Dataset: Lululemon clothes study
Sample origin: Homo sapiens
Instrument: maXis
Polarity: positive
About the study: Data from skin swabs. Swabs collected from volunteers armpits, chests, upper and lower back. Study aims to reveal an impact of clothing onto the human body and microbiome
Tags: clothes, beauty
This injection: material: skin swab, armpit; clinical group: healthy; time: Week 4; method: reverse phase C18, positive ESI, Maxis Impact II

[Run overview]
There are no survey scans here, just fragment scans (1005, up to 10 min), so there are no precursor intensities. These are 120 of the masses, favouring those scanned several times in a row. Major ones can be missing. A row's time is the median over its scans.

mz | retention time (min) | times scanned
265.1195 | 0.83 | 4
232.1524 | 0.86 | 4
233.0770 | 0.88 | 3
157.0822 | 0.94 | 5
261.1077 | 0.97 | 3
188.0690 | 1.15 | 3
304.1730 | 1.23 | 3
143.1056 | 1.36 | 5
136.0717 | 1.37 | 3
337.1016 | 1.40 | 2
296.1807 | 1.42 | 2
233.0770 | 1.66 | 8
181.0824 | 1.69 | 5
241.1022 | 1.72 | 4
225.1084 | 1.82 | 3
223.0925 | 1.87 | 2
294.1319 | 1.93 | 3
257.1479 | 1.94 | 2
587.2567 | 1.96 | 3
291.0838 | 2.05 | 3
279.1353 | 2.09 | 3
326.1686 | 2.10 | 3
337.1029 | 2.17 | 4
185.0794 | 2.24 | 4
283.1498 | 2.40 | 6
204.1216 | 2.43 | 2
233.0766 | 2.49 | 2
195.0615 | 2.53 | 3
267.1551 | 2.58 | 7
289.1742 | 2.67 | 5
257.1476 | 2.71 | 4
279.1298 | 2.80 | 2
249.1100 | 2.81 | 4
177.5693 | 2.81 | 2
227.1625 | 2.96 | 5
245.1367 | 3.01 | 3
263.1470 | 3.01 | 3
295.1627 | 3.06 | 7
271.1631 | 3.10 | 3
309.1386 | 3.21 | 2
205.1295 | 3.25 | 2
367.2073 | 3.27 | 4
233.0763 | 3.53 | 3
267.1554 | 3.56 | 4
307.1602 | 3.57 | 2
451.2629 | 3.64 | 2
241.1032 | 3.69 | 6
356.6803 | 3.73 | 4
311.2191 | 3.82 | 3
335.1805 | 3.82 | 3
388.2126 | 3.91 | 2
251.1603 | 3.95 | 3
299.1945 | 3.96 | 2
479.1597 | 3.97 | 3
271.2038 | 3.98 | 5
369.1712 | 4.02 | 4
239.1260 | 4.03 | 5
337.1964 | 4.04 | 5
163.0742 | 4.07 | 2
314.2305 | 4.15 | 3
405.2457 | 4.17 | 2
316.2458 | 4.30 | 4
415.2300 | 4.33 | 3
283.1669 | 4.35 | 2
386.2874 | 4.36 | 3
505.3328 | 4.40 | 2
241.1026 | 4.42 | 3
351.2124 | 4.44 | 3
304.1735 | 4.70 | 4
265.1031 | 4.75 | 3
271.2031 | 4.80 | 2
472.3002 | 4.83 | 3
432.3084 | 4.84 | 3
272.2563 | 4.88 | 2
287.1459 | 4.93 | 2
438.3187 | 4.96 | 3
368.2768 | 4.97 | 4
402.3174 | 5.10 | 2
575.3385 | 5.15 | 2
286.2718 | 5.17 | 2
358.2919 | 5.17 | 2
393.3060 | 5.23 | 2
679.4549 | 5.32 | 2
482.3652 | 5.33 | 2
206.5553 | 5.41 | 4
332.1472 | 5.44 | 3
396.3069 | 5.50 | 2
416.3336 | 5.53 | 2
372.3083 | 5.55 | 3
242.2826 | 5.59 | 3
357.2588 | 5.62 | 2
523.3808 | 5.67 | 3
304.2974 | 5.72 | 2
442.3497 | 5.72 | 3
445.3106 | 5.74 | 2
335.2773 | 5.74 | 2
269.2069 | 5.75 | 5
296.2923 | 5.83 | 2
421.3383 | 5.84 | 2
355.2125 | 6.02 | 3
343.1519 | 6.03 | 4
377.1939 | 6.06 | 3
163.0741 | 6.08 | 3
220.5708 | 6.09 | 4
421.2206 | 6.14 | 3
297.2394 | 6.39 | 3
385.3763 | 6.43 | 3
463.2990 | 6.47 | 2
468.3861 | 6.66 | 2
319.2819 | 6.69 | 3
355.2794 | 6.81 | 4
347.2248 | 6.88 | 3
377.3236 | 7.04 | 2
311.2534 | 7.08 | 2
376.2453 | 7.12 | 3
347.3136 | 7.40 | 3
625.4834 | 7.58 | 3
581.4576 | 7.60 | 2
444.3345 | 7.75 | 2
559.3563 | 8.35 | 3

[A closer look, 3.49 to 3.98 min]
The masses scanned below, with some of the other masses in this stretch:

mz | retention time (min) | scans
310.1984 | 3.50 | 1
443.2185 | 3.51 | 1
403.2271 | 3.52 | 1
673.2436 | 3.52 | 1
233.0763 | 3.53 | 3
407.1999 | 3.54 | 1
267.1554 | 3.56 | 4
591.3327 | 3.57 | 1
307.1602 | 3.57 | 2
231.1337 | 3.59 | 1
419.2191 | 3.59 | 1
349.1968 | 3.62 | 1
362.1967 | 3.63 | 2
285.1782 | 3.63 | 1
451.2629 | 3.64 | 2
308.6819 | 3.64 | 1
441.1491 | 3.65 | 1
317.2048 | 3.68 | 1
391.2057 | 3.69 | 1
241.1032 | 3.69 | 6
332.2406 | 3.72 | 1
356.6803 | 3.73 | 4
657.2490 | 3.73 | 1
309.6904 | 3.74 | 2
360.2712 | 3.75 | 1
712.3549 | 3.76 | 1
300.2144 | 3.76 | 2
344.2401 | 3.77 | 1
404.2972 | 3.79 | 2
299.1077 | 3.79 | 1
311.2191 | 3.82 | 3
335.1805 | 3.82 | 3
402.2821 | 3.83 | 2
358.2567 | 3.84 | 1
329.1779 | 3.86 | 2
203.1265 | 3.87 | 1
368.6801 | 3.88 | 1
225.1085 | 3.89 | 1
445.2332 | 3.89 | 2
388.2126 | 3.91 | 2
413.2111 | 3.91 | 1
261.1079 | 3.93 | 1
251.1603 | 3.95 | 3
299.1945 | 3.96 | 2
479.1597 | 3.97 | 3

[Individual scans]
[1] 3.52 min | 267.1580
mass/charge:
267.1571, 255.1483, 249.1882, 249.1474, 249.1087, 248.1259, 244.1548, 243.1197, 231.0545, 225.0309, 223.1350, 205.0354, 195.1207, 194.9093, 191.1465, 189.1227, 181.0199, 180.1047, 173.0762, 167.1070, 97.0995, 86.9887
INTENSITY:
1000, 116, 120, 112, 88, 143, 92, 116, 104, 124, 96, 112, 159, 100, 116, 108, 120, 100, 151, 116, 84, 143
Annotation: Best ion formula, uncertain: C15H23O4+. This scan alone may not settle the call.

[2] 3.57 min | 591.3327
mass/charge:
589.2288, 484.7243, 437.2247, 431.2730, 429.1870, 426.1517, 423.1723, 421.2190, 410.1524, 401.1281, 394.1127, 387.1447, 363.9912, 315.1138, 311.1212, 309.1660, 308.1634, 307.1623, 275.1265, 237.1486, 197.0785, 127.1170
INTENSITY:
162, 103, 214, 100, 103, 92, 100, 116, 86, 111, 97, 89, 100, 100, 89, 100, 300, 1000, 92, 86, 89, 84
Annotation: C28H48N4NaO8+; most likely C14H24N2O4 as [2M+Na]+. No structure assigned. This ion alone may not settle the call.
Peak assignments:
429.1870: C22H30NaO7+

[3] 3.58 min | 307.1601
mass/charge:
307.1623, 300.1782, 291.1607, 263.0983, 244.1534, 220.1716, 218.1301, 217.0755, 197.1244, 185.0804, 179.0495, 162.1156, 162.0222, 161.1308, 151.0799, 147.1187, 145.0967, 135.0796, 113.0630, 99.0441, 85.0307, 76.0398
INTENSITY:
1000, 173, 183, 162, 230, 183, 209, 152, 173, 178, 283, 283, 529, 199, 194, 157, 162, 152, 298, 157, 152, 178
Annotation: Comes out with scan 2, and the two masses fit one molecule, C14H24N2O4, as [2M+Na]+ there and [M+Na]+ here. That would make the ion C14H24N2NaO4+.
Peak assignments:
76.0398: C2H6NO2+
99.0441: C5H7O2+
145.0967: C6H13N2O2+
147.1187: C11H15+
197.1244: C8H18N2NaO2+
220.1716: C14H22NO+ loss of H2NNaO3
263.0983: C11H16N2NaO4+ loss of C3H8
307.1623: C14H24N2NaO4+ precursor

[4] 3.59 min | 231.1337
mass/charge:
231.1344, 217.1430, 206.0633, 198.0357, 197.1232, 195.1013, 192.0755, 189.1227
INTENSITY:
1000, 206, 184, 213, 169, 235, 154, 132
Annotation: Ion formula C13H20NaO2+; adduct and structure open. This ion alone may not settle the call.

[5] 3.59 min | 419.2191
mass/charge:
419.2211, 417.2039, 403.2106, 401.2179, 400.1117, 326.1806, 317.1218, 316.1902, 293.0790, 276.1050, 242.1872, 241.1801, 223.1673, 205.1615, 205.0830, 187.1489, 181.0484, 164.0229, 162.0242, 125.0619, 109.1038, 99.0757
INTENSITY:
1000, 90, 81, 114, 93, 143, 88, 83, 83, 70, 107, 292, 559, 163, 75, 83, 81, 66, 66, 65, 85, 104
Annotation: Tentative formulas, best first: C19H35N2O6S+, score 0.09. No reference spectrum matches.

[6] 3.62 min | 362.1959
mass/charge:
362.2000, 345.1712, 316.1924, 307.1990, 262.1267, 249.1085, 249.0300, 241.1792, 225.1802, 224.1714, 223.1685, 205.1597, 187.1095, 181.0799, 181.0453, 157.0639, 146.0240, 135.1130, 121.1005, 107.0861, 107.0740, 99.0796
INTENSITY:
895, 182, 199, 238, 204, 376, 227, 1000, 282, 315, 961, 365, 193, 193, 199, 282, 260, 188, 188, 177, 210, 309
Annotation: Best ion formula, uncertain: C20H28NO5+.
Peak assignments:
99.0796: C6H11O+
107.0861: C8H11+
121.1005: C9H13+
157.0639: C11H9O+
205.1597: C14H21O+
223.1685: C14H23O2+
241.1792: C14H25O3+
316.1924: C19H26NO3+ loss of CH2O2
345.1712: C20H25O5+ loss of NH3
362.2000: C20H28NO5+ precursor

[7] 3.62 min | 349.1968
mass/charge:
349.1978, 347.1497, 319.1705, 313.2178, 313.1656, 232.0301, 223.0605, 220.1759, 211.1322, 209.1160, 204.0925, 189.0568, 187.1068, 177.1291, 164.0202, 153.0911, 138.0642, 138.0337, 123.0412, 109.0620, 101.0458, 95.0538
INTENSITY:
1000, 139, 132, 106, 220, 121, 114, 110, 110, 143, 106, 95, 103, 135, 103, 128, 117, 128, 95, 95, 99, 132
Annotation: Best ion formula, uncertain: C18H30NaO5+. This ion alone may not settle the call.

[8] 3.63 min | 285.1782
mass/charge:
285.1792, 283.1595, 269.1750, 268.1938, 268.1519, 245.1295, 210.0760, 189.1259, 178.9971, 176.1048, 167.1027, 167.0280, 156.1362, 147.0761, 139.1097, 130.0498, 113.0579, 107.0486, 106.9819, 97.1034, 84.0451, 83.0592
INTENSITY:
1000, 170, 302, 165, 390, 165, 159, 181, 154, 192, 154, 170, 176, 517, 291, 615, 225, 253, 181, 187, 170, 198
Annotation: Elutes with scan 2, and together they fit one molecule, C14H24N2O4, as [2M+Na]+ there and [M+H]+ here. That would make the ion C14H25N2O4+.

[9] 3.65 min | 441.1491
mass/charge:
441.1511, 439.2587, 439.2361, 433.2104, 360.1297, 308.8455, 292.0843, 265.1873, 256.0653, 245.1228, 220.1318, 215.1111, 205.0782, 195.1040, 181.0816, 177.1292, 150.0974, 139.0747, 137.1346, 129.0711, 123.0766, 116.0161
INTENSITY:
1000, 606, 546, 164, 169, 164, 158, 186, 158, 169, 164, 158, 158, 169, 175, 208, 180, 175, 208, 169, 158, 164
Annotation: Best ion formula, uncertain: C22H26NaO8+. This ion alone may not settle the call.

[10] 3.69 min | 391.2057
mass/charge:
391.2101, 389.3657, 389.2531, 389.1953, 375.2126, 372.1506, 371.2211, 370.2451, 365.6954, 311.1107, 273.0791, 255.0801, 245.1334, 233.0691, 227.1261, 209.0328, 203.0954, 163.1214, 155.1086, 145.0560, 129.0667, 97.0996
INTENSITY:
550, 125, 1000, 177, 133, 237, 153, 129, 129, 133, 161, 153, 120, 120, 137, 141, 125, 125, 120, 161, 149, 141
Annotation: Fragments with one fitting formula: 155.1086 C9H15O2+, 97.0996 C7H13+. No formula scored well. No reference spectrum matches.

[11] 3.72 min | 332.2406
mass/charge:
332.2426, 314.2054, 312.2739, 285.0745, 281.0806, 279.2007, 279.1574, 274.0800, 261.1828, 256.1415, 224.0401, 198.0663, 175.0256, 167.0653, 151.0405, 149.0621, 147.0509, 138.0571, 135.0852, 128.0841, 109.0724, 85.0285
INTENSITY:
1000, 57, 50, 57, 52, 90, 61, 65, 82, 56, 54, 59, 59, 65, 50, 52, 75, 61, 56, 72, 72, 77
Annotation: Best ion formula, uncertain: C17H34NO5+. This scan alone may not settle the call.

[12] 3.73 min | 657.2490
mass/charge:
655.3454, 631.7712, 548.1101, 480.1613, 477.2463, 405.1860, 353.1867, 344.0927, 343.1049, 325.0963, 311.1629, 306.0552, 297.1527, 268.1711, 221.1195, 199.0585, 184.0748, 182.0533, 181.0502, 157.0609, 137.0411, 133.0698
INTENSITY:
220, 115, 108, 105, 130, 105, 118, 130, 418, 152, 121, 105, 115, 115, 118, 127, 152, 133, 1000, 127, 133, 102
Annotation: Best ion formula, uncertain: C34H41O13+. This scan alone may not settle the call.
Peak assignments:
181.0502: C9H9O4+
199.0585: C9H11O5+
221.1195: C13H17O3+
297.1527: C12H25O8+
311.1629: C20H23O3+
343.1049: C15H19O9+
353.1867: C26H25O+

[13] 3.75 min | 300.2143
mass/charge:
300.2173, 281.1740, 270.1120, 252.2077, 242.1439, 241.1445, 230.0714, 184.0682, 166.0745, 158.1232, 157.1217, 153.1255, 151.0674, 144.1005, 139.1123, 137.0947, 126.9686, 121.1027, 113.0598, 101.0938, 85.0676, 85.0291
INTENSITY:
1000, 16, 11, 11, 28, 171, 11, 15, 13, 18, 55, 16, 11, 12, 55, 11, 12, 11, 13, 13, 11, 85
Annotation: Best ion formula, uncertain: C16H30NO4+.
Peak assignments:
85.0291: C4H5O2+
113.0598: C6H9O2+
121.1027: C9H13+
137.0947: C9H13O+
139.1123: C9H15O+
144.1005: C7H14NO2+
157.1217: C9H17O2+
241.1445: C13H21O4+ loss of C3H9N
300.2173: C16H30NO4+ precursor

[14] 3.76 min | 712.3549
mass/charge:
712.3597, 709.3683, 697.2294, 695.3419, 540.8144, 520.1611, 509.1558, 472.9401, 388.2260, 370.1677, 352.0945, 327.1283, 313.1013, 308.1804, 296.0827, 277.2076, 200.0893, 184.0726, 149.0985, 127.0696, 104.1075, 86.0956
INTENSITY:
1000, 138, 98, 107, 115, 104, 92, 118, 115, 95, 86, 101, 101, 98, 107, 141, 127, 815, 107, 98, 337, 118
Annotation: Fragments with one fitting formula: 104.1075 C5H14NO+, 86.0956 C5H12N+. Often a marker: 104.1075 (choline); isomers are possible. No formula scored well. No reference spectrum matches.

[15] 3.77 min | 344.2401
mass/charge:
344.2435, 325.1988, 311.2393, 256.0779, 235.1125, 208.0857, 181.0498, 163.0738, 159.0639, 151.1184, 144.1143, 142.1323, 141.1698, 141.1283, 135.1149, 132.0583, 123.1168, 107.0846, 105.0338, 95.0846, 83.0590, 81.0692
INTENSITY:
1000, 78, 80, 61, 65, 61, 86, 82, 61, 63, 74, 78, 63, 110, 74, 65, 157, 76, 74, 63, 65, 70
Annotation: Best ion formula, uncertain: C18H34NO5+. This scan alone may not settle the call.

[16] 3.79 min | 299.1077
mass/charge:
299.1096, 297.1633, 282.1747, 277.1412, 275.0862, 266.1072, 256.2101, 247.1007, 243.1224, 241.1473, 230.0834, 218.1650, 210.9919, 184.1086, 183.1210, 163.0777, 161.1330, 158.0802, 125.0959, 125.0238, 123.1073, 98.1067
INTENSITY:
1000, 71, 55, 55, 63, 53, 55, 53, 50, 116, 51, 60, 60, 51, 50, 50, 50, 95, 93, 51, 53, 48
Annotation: Ion formula C12H20NaO7+; adduct and structure open. This ion alone may not settle the call.

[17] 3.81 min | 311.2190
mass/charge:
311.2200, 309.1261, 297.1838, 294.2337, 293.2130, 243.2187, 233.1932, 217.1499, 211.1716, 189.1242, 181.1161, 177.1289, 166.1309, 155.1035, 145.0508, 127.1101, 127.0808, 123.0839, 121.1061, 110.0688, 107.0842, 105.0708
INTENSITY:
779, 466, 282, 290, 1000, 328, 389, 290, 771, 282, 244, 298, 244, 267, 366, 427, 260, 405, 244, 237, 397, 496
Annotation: Ion formula C18H31O4+; adduct and structure open. This scan alone may not settle the call. Much of the strong signal is not assigned to this ion.

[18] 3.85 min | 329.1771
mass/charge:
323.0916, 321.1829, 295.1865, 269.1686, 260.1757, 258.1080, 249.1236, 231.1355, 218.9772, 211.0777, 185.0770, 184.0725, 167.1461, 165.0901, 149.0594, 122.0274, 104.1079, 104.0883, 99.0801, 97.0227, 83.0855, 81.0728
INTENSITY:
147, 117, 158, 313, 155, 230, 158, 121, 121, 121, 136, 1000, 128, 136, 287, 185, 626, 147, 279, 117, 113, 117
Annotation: Fragments with one fitting formula: 104.1079 C5H14NO+, 83.0855 C6H11+. Often a marker: 104.1079 (choline); isomers are possible. No formula scored well. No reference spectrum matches.

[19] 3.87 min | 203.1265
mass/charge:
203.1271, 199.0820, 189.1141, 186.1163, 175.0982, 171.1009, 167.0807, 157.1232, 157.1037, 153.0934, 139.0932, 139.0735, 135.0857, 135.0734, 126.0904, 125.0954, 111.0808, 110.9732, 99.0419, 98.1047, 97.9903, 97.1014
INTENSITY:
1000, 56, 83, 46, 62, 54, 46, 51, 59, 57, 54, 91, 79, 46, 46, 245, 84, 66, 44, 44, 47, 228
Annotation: C10H19O4+; most likely C10H18O4 as [M+H]+. No structure assigned.

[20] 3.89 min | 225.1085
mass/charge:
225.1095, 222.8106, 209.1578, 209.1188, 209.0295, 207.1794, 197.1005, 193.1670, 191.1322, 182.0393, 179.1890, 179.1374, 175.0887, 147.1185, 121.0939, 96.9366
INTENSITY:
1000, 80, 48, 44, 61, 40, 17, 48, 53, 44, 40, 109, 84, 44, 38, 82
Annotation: Appears at about the same time as scan 19, and the two masses fit one molecule, C10H18O4, as [M+H]+ there and [M+Na]+ here. That would make the ion C10H18NaO4+.

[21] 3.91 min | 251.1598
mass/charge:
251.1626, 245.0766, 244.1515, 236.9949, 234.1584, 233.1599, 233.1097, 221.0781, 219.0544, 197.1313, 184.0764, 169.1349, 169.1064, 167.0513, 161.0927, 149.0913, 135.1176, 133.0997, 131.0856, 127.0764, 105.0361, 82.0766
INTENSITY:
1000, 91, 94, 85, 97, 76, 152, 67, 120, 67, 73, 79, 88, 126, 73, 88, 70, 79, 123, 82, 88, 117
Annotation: Fragments with one fitting formula: 135.1176 C10H15+. No formula scored well. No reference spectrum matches.

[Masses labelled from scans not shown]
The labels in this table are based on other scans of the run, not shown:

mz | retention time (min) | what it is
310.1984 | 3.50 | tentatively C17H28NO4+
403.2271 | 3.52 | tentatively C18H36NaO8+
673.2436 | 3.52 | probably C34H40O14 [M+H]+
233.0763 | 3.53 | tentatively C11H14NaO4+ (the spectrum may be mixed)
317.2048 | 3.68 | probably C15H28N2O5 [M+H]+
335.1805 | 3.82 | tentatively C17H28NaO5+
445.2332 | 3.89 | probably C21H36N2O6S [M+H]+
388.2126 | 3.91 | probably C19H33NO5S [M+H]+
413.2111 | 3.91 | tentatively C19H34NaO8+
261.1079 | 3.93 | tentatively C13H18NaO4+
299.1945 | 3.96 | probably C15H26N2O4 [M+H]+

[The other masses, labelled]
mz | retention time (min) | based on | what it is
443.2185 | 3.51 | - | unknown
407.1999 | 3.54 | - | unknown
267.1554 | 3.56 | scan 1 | tentatively C15H23O4+
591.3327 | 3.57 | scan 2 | probably C14H24N2O4 [2M+Na]+
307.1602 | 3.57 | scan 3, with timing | probably [M+Na]+ of the molecule that gives 591.3327 (C14H24N2O4)
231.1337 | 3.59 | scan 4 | probably C13H20NaO2+
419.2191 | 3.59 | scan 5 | unknown
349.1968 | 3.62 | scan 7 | tentatively C18H30NaO5+
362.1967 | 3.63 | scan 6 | tentatively C20H28NO5+
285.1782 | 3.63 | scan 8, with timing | probably [M+H]+ of the molecule that gives 591.3327 (C14H24N2O4)
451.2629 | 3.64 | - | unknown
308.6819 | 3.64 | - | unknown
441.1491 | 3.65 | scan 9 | tentatively C22H26NaO8+
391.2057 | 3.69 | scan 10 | unknown
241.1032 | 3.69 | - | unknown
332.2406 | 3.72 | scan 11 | tentatively C17H34NO5+
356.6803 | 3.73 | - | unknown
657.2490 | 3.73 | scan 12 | tentatively C34H41O13+
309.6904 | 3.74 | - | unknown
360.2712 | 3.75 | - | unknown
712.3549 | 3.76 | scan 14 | unknown
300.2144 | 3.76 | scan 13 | tentatively C16H30NO4+
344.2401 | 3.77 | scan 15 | tentatively C18H34NO5+
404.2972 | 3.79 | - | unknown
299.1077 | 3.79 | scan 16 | probably C12H20NaO7+
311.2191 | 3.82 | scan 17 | probably C18H31O4+ (the spectrum may be mixed)
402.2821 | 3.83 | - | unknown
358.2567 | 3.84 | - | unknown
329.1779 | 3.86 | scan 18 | unknown
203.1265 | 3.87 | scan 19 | probably C10H18O4 [M+H]+
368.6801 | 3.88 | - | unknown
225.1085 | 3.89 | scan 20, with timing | probably [M+Na]+ of the molecule that gives 203.1265 (C10H18O4)
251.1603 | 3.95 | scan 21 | unknown
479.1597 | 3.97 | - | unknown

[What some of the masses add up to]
- At 3.57 min, 3 masses probably come from one molecule, C14H24N2O4: 591.3327 [2M+Na]+, 285.1782 [M+H]+ and 307.1602 [M+Na]+.
- At 3.87 min, 2 masses probably come from one molecule, C10H18O4: 203.1265 [M+H]+ and 225.1085 [M+Na]+.